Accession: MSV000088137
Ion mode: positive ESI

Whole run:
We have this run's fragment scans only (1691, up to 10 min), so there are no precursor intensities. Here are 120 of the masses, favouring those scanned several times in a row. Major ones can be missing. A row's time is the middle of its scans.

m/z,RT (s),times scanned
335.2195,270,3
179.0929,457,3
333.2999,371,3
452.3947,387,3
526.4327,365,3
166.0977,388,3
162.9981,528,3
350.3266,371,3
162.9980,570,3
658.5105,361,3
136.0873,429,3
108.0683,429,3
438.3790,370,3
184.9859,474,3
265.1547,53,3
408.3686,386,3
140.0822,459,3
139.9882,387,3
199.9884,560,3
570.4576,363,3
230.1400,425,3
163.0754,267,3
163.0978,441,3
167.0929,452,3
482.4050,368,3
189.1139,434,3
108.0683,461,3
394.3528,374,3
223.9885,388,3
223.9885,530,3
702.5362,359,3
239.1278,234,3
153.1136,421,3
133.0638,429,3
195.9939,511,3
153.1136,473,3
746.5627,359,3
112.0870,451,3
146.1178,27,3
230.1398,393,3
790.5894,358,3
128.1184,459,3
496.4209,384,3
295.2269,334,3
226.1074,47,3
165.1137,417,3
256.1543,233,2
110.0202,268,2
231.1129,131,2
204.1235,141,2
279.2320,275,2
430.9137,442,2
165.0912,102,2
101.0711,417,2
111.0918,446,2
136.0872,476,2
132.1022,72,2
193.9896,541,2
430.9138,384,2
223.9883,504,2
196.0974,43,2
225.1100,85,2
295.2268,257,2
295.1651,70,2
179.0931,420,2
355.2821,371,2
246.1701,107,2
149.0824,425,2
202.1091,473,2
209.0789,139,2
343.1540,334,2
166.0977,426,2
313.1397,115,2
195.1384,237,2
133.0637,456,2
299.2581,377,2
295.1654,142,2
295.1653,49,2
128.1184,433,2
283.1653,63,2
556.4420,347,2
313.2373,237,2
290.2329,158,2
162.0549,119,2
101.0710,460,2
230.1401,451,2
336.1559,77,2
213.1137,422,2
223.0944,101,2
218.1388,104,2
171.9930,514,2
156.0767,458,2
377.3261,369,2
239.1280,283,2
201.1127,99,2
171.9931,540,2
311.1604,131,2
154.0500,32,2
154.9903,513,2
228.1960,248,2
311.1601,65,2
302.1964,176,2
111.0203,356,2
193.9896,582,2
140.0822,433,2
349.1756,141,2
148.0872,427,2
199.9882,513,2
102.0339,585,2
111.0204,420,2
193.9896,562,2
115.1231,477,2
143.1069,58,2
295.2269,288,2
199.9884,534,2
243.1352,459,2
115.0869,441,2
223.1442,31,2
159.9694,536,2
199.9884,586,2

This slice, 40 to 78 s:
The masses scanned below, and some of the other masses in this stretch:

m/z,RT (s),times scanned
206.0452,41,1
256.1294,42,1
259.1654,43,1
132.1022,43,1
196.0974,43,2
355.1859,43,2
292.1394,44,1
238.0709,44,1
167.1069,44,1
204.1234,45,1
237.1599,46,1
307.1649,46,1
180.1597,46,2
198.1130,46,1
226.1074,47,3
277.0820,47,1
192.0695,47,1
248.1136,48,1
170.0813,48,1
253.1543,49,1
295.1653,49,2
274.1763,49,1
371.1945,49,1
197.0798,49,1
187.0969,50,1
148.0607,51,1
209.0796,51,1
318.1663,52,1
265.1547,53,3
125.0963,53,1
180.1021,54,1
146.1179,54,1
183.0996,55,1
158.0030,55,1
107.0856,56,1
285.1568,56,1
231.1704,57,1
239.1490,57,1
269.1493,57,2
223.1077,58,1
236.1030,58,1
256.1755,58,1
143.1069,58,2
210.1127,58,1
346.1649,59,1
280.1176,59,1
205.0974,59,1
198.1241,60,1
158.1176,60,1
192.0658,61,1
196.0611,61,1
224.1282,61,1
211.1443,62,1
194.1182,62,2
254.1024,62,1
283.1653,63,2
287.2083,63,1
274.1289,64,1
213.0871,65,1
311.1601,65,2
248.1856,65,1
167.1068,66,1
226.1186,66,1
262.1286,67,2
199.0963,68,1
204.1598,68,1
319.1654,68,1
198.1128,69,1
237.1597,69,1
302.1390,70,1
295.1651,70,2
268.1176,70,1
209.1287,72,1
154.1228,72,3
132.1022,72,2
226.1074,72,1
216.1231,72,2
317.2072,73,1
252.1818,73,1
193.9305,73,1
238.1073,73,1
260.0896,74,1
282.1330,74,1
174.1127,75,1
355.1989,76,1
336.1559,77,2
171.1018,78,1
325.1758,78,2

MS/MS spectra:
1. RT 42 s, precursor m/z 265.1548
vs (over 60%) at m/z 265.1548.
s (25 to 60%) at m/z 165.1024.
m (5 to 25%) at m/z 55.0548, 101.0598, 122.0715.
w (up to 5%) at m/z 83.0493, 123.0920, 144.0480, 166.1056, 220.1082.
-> The ion is C14H21N2O3+. Estimated probability 0.99.
Peak assignments:
  55.0548: C4H7+
  83.0493: C5H7O+
  101.0598: C5H9O2+
  123.0920: C7H11N2+
  165.1024: C9H13N2O+
  265.1548: C14H21N2O3+ (precursor)

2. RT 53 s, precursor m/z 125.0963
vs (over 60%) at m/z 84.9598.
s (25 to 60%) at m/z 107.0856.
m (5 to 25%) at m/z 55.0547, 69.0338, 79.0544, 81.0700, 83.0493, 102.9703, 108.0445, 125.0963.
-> Likely formula C8H12O ([M+H]+, ion C8H13O+). Some main peaks are unassigned, so the spectrum may be mixed.

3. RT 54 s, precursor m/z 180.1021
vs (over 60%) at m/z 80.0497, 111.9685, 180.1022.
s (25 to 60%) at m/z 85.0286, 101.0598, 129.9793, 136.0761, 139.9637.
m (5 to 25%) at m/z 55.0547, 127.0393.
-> Best ion formula, uncertain: C10H14NO2+. Estimated probability 0.85.
Peak assignments:
  55.0547: C4H7+
  80.0497: C5H6N+
  85.0286: C4H5O2+
  101.0598: C5H9O2+
  136.0761: C8H10NO+
  180.1022: C10H14NO2+ (precursor)
Possible structures for C10H14NO2 [M]+ (probability):
  carboxybutylpyridinium, O=C(O)CCCC[n+]1ccccc1 (11%)
  other (89%)

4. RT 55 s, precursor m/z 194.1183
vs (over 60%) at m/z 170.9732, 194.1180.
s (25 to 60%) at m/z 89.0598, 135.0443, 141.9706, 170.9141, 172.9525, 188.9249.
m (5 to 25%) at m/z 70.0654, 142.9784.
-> The ion is C11H16NO2+. This scan alone may not settle the call. Some main peaks are unassigned, so the spectrum may be mixed.

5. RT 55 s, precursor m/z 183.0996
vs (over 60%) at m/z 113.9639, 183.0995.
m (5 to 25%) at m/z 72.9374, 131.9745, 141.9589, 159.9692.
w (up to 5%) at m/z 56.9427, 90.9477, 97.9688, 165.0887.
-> Reads as inorganic or metal-containing ion. Estimated probability 0.80.

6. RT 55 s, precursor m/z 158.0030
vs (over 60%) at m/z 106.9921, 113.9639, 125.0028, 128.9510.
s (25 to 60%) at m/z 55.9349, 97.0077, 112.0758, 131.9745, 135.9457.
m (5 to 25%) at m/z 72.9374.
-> Reads as inorganic or metal-containing ion. Estimated probability 0.80.

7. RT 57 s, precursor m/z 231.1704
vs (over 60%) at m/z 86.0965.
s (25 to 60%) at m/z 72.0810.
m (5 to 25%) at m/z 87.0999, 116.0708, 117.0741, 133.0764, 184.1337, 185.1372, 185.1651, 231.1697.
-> [M+H]+ of C11H22N2O3; a weak lead is ValylIsoleucine, CCC(C)C(NC(=O)C(N)C(C)C)C(=O)O or something close to it. Estimated probability 0.52. Class: Carboxylic acids and derivatives.
Peak assignments:
  72.0810: C4H10N+
  86.0965: C5H12N+
  116.0708: C5H10NO2+
  133.0764: C8H9N2+
  184.1337: C10H18NO2+
  185.1651: C10H21N2O+
  231.1697: C11H23N2O3+ (precursor)

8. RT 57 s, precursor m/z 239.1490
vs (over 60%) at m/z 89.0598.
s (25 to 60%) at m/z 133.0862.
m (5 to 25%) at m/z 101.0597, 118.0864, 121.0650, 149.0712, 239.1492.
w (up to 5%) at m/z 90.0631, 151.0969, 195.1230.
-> [M+H]+ of C10H22O6; best candidate, uncertain: pentaethylene glycol, OCCOCCOCCOCCOCCO. Estimated probability 0.52.
Peak assignments:
  89.0598: C4H9O2+
  101.0597: C5H9O2+
  121.0650: C8H9O+
  133.0862: C6H13O3+
  239.1492: C10H23O6+ (precursor)
Possible structures for C10H22O6 [M+H]+ (probability):
  pentaethylene glycol, OCCOCCOCCOCCOCCO (52%)
  other (48%)

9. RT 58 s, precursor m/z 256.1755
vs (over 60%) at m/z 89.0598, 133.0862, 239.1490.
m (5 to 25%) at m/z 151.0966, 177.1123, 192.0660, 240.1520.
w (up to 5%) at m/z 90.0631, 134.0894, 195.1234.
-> Elutes with scan 8, and the two masses fit one molecule, C10H22O6, as [M+H]+ there and [M+NH4]+ here. C10H22O6, seen as [M+NH4]+; assigned to pentaethylene glycol, OCCOCCOCCOCCOCCO. Estimated probability 0.90. Class: Organooxygen compounds.
Peak assignments:
  89.0598: C4H9O2+ (*CCOCCO)
  133.0862: C6H13O3+ (*CCOCCOCCO)
  151.0966: C6H15O4+ (*OCCOCCOCCO)
  177.1123: C8H17O4+ (*CCOCCOCCOCCO)
  195.1234: C8H19O5+ (*OCCOCCOCCOCCO)
  239.1490: C10H23O6+
Possible structures for C10H22O6 [M+NH4]+ (probability):
  pentaethylene glycol, OCCOCCOCCOCCOCCO (90%)
  other (10%)

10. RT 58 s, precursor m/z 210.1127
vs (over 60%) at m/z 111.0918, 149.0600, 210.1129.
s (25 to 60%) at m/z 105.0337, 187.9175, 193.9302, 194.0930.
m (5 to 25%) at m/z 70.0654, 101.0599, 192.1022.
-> The ion is C11H16NO3+. Estimated probability 0.99.
Peak assignments:
  70.0654: C4H8N+
  101.0599: C5H9O2+
  105.0337: C7H5O+
  149.0600: C9H9O2+
  192.1022: C11H14NO2+
  210.1129: C11H16NO3+ (precursor)

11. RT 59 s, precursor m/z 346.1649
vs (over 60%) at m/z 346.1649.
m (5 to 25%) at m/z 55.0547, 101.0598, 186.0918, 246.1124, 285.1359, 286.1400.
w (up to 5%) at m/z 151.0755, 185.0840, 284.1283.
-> Best ion formula, uncertain: C19H24NO5+. This scan alone may not settle the call. Estimated probability 0.81.
Peak assignments:
  55.0547: C4H7+
  101.0598: C5H9O2+
  151.0755: C9H11O2+
  185.0840: C12H11NO+•
  186.0918: C12H12NO+
  246.1124: C14H16NO3+
  284.1283: C17H18NO3+
  285.1359: C17H19NO3+•
  346.1649: C19H24NO5+ (precursor)

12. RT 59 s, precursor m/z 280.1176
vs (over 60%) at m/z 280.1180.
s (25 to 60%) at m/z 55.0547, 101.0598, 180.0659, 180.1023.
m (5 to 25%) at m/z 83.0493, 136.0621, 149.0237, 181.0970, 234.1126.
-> Best ion formula, uncertain: C14H18NO5+. This spectrum alone may not be enough to confirm it. Estimated probability 0.54.
Peak assignments:
  55.0547: C4H7+
  83.0493: C5H7O+
  101.0598: C5H9O2+
  149.0237: C8H5O3+
  180.0659: C9H10NO3+
  180.1023: C10H14NO2+
  234.1126: C13H16NO3+
  280.1180: C14H18NO5+ (precursor)

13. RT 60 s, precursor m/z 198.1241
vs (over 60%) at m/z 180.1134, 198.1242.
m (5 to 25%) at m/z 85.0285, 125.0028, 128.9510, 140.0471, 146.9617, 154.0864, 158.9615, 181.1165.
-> Best ion formula, uncertain: C9H16N3O2+. Estimated probability 0.55.
Peak assignments:
  85.0285: C4H5O2+
  154.0864: C8H12NO2+
  180.1134: C9H14N3O+
  198.1242: C9H16N3O2+ (precursor)
Possible structures for C9H15N3O2 [M+H]+ (probability):
  O=C(O)CCCNCCc1cnc[nH]1 (in silico) (13%)
  other (87%)

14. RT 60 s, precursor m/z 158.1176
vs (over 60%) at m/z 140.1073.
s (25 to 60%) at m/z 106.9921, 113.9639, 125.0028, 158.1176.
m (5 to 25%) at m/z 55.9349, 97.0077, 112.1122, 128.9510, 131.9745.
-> The ion is C8H16NO2+. Some main peaks are unassigned, so the spectrum may be mixed.

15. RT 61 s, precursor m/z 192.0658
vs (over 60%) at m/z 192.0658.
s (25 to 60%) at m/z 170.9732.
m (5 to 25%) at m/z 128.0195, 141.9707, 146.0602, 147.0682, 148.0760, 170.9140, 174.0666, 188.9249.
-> The ion is C10H10NO3+. This scan alone may not settle the call.

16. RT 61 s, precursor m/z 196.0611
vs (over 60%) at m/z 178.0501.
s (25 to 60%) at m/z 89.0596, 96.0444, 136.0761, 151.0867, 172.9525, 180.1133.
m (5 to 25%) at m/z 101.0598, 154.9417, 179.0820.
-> Likely formula C9H9NO4 ([M+H]+, ion C9H10NO4+).

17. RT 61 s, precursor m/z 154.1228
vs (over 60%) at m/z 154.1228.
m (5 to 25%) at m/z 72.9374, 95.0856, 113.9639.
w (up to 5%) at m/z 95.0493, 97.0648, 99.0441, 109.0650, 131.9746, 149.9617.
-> Best ion formula, uncertain: C9H16NO+.

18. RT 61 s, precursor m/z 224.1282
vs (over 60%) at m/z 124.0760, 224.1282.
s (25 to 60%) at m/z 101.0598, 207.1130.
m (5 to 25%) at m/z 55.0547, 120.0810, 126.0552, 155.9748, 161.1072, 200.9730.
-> The ion is C12H18NO3+. Estimated probability 0.99.
Peak assignments:
  55.0547: C4H7+
  101.0598: C5H9O2+
  120.0810: C8H10N+
  124.0760: C7H10NO+
  126.0552: C6H8NO2+
  224.1282: C12H18NO3+ (precursor)

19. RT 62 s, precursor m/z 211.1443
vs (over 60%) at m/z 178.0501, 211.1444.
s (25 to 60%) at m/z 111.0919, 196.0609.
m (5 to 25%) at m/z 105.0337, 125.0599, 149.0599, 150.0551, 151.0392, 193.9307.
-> Likely formula C11H18N2O2 ([M+H]+, ion C11H19N2O2+).

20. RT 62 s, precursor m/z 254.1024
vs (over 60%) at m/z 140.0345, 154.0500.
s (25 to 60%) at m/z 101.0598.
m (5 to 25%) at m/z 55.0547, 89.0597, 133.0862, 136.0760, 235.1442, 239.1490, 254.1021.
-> Likely formula C12H15NO5 ([M+H]+, ion C12H16NO5+). Estimated probability 0.98.
Peak assignments:
  55.0547: C4H7+
  89.0597: C4H9O2+
  101.0598: C5H9O2+
  133.0862: C6H13O3+
  136.0760: C8H10NO+
  140.0345: C6H6NO3+
  154.0500: C7H8NO3+
  254.1021: C12H16NO5+ (precursor)

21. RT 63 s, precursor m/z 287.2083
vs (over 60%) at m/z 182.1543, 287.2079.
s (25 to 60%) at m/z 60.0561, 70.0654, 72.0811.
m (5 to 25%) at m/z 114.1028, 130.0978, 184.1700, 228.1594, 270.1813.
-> Likely formula C13H26N4O3 ([M+H]+, ion C13H27N4O3+). Estimated probability 0.96. Class: Carboxylic acids and derivatives.
Peak assignments:
  70.0654: C4H8N+
  72.0811: C4H10N+
  114.1028: C5H12N3+
  130.0978: C5H12N3O+
  182.1543: C11H20NO+
  184.1700: C11H22NO+
  228.1594: C12H22NO3+
  270.1813: C13H24N3O3+
  287.2079: C13H27N4O3+ (precursor)

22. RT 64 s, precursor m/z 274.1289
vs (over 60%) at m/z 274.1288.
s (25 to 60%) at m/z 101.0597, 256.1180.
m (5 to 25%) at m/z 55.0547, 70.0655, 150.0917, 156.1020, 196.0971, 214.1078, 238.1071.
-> The ion is C12H20NO6+. Estimated probability 0.99.
Peak assignments:
  55.0547: C4H7+
  70.0655: C4H8N+
  101.0597: C5H9O2+
  150.0917: C9H12NO+
  156.1020: C8H14NO2+
  196.0971: C10H14NO3+
  214.1078: C10H16NO4+
  238.1071: C12H16NO4+
  256.1180: C12H18NO5+
  274.1288: C12H20NO6+ (precursor)

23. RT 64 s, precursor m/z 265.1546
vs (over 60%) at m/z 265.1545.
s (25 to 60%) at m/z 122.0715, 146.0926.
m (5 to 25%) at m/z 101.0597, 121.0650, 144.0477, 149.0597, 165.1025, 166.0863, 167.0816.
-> Best ion formula, uncertain: C14H21N2O3+. This scan alone may not settle the call. Estimated probability 0.77.
Peak assignments:
  101.0597: C5H9O2+
  121.0650: C8H9O+
  149.0597: C9H9O2+
  165.1025: C9H13N2O+
  166.0863: C9H12NO2+
  167.0816: C8H11N2O2+
  265.1545: C14H21N2O3+ (precursor)

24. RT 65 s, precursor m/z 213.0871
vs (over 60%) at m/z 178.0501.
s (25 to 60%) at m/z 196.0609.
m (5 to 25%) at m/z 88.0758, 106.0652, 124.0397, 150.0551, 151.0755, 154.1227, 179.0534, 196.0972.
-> Comes out with scan 16, and the two masses fit one molecule, C9H9NO4, as [M+H]+ there and [M+NH4]+ here. The ion is then C9H13N2O4+.
Peak assignments:
  88.0758: C4H10NO+
  106.0652: C7H8N+
  124.0397: C6H6NO2+
  150.0551: C8H8NO2+
  178.0501: C9H8NO3+
  196.0609: C9H10NO4+

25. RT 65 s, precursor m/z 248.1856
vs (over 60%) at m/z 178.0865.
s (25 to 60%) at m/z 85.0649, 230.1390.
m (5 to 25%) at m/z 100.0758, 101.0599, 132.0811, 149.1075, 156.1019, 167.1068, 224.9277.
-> Best ion formula, uncertain: C12H26NO4+. This scan alone may not settle the call. Some main peaks are unassigned, so the spectrum may be mixed.

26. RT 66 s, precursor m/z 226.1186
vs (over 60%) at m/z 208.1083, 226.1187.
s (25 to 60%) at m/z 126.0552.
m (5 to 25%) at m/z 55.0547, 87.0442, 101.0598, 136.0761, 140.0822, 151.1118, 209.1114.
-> Likely formula C10H15N3O3 ([M+H]+, ion C10H16N3O3+). Estimated probability 0.92.
Peak assignments:
  55.0547: C4H7+
  87.0442: C4H7O2+
  101.0598: C5H9O2+
  126.0552: C6H8NO2+
  136.0761: C8H10NO+
  140.0822: C6H10N3O+
  208.1083: C10H14N3O2+
  226.1187: C10H16N3O3+ (precursor)
Possible structures for C10H15N3O3 [M+H]+ (probability):
  O=C(O)CCCn1nc2n(c1=O)CCCC2 (7%)
  4-[(4-methoxy-6-methylpyrimidin-2-yl)amino]butanoic acid, COc1cc(C)nc(NCCCC(=O)O)n1 (7%)
  other (86%)

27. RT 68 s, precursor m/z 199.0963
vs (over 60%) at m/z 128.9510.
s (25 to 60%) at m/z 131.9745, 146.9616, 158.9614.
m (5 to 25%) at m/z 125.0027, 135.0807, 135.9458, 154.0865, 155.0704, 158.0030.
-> Mass differences fit CH2O2 + H2O to 135.0807. Low-mass fragments fit 155.0704 C8H11O3+, 154.0865 C8H12NO2+, 135.0807 C9H11O+. No formula scored well. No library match.

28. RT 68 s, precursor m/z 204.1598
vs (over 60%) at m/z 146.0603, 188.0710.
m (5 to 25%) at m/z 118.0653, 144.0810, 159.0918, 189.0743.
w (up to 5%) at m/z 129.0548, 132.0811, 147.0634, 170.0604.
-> The ion is C10H22NO3+. This scan alone may not settle the call. Some main peaks are unassigned, so the spectrum may be mixed.

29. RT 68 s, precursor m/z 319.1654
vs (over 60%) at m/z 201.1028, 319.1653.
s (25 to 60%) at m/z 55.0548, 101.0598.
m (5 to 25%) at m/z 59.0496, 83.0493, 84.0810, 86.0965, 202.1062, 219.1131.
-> Best ion formula, uncertain: C17H23N2O4+. This scan alone may not settle the call. Estimated probability 0.72.
Peak assignments:
  55.0548: C4H7+
  59.0496: C3H7O+
  83.0493: C5H7O+
  84.0810: C5H10N+
  86.0965: C5H12N+
  101.0598: C5H9O2+
  201.1028: C12H13N2O+
  219.1131: C12H15N2O2+
  319.1653: C17H23N2O4+ (precursor)

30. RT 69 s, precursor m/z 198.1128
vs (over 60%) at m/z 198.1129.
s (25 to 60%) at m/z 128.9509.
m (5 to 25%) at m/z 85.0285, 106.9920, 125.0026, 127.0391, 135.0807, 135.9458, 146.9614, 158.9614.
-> Low-mass fragments fit 135.0807 C9H11O+, 127.0391 C6H7O3+, 85.0285 C4H5O2+. No formula scored well. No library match.

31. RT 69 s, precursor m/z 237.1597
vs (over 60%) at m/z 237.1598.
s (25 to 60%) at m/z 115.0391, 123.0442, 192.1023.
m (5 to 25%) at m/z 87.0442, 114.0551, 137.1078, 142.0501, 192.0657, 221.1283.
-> Best ion formula, uncertain: C13H21N2O2+. This scan alone may not settle the call. Estimated probability 0.81.
Peak assignments:
  87.0442: C4H7O2+
  114.0551: C5H8NO2+
  123.0442: C7H7O2+
  137.1078: C8H13N2+
  192.1023: C11H14NO2+
  221.1283: C12H17N2O2+
  237.1598: C13H21N2O2+ (precursor)

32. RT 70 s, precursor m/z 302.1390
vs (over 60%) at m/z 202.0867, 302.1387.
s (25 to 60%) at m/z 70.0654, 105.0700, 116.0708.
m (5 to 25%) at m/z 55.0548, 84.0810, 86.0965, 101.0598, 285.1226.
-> Best ion formula, uncertain: C17H20NO4+. Estimated probability 0.73.
Peak assignments:
  55.0548: C4H7+
  70.0654: C4H8N+
  84.0810: C5H10N+
  86.0965: C5H12N+
  101.0598: C5H9O2+
  105.0700: C8H9+
  116.0708: C5H10NO2+
  202.0867: C12H12NO2+
  302.1387: C17H20NO4+ (precursor)

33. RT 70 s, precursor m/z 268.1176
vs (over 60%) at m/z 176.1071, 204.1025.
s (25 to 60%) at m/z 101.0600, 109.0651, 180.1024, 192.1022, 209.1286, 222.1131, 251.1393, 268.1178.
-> The ion is C13H18NO5+. Estimated probability 0.99.
Peak assignments:
  101.0600: C5H9O2+
  109.0651: C7H9O+
  176.1071: C11H14NO+
  180.1024: C10H14NO2+
  192.1022: C11H14NO2+
  204.1025: C12H14NO2+
  222.1131: C12H16NO3+
  268.1178: C13H18NO5+ (precursor)

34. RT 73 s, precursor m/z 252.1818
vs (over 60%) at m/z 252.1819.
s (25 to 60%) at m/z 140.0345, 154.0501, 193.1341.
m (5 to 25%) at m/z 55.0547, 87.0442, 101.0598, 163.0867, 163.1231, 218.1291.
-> Best ion formula, uncertain: C12H22N5O+.

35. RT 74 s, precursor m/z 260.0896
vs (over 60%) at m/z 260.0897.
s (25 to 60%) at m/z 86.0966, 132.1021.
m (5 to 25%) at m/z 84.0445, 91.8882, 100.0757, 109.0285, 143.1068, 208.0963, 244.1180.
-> Likely formula C12H15NO4 ([M+Na]+, ion C12H15NNaO4+). Another ion of the same compound would help confirm this. Estimated probability 0.86.
Peak assignments:
  84.0445: C4H6NO+
  86.0966: C5H12N+
  100.0757: C5H10NO+
  109.0285: C6H5O2+
  208.0963: C11H14NO3+
  260.0897: C12H15NNaO4+ (precursor)

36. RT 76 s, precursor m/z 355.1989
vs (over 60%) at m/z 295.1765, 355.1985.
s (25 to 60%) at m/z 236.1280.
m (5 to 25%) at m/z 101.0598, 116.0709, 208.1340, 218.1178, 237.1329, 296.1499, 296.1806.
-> Low-mass fragments fit 116.0709 C5H10NO2+, 101.0598 C5H9O2+. No formula scored well. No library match.

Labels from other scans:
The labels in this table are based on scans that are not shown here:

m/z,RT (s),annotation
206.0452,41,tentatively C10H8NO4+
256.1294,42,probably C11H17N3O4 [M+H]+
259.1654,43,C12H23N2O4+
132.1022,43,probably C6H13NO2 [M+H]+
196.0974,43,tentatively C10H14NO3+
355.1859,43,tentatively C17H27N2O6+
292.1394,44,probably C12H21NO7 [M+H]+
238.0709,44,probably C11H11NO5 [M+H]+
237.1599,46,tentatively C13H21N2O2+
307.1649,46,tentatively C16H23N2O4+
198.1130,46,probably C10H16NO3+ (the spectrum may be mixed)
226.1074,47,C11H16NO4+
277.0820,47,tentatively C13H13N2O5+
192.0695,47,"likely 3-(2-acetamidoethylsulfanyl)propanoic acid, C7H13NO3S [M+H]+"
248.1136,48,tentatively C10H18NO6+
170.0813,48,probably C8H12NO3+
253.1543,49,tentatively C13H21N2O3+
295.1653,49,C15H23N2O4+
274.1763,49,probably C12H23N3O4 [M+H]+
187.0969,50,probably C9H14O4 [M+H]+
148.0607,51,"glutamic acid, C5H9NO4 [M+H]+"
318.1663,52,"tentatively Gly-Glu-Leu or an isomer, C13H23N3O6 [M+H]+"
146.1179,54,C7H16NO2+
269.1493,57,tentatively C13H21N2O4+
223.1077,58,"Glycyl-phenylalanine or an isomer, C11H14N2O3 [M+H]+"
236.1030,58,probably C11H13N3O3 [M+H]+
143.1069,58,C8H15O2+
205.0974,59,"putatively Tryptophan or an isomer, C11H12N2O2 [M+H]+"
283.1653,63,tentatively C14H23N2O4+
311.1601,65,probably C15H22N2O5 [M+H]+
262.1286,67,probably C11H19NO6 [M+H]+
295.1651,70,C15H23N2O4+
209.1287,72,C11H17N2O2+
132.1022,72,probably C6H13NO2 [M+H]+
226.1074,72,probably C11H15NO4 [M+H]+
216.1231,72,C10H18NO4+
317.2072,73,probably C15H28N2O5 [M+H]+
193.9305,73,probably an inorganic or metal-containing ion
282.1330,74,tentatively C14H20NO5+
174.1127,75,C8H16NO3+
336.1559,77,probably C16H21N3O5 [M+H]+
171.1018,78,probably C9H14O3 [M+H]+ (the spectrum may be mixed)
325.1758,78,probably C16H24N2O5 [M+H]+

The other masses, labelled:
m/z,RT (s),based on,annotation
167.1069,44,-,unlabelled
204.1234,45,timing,probably [M+NH4]+ of the molecule that gives 187.0969 (C9H14O4)
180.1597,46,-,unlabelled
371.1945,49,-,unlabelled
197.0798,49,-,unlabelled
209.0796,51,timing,probably [M+Na]+ of the molecule that gives 187.0969 (C9H14O4)
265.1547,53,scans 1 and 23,C14H21N2O3+
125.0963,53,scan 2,probably C8H12O [M+H]+ (the spectrum may be mixed)
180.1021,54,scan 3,tentatively C10H14NO2+
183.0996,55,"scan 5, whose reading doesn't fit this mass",unlabelled
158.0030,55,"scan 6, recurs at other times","probably an inorganic or metal-containing ion (perhaps background, or a peak's tail)"
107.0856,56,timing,probably [M+H-H2O]+ of the molecule that gives 125.0963 (C8H12O)
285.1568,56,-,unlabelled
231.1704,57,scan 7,"tentatively ValylIsoleucine or an isomer, C11H22N2O3 [M+H]+"
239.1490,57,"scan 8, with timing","probably [M+H]+ of the molecule that gives 256.1755 (pentaethylene glycol), usually a lab contaminant"
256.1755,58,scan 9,"pentaethylene glycol, C10H22O6 [M+NH4]+, usually a lab contaminant"
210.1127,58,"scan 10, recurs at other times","C11H16NO3+ (perhaps background, or a peak's tail)"
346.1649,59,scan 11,tentatively C19H24NO5+
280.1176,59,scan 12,tentatively C14H18NO5+
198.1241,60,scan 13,tentatively C9H16N3O2+
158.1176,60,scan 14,probably C8H16NO2+ (the spectrum may be mixed)
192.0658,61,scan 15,probably C10H10NO3+
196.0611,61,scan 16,probably C9H9NO4 [M+H]+
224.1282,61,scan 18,C12H18NO3+
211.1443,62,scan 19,probably C11H18N2O2 [M+H]+
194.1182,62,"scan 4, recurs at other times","probably C11H16NO2+ (the spectrum may be mixed) (perhaps background, or a peak's tail)"
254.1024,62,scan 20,probably C12H15NO5 [M+H]+
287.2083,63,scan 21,probably C13H26N4O3 [M+H]+
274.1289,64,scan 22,C12H20NO6+
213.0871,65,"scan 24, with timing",probably [M+NH4]+ of the molecule that gives 196.0611 (C9H9NO4)
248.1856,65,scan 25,tentatively C12H26NO4+ (the spectrum may be mixed)
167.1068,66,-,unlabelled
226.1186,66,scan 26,probably C10H15N3O3 [M+H]+
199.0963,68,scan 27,unlabelled
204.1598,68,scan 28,probably C10H22NO3+ (the spectrum may be mixed)
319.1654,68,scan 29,tentatively C17H23N2O4+
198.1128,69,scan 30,unlabelled
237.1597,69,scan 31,tentatively C13H21N2O2+
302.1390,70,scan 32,tentatively C17H20NO4+
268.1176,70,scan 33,C13H18NO5+
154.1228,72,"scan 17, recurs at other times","tentatively C9H16NO+ (perhaps background, or a peak's tail)"
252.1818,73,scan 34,tentatively C12H22N5O+
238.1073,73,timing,probably [M+H]+ of the molecule that gives 260.0896 (C12H15NO4)
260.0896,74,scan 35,probably C12H15NO4 [M+Na]+
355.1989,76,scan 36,unlabelled

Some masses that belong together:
- At 50 s, 3 masses probably come from one molecule, C9H14O4: 187.0969 [M+H]+, 209.0796 [M+Na]+ and 204.1234 [M+NH4]+.
- At 53 s, 2 masses probably come from one molecule, C8H12O: 125.0963 [M+H]+ and 107.0856 [M+H-H2O]+.
- At 58 s, 2 masses probably come from one molecule, pentaethylene glycol (C10H22O6), usually a lab contaminant: 256.1755 [M+NH4]+ and 239.1490 [M+H]+.
- At 61 s, 2 masses probably come from one molecule, C9H9NO4: 196.0611 [M+H]+ and 213.0871 [M+NH4]+.
- At 74 s, 2 masses probably come from one molecule, C12H15NO4: 260.0896 [M+Na]+ and 238.1073 [M+H]+.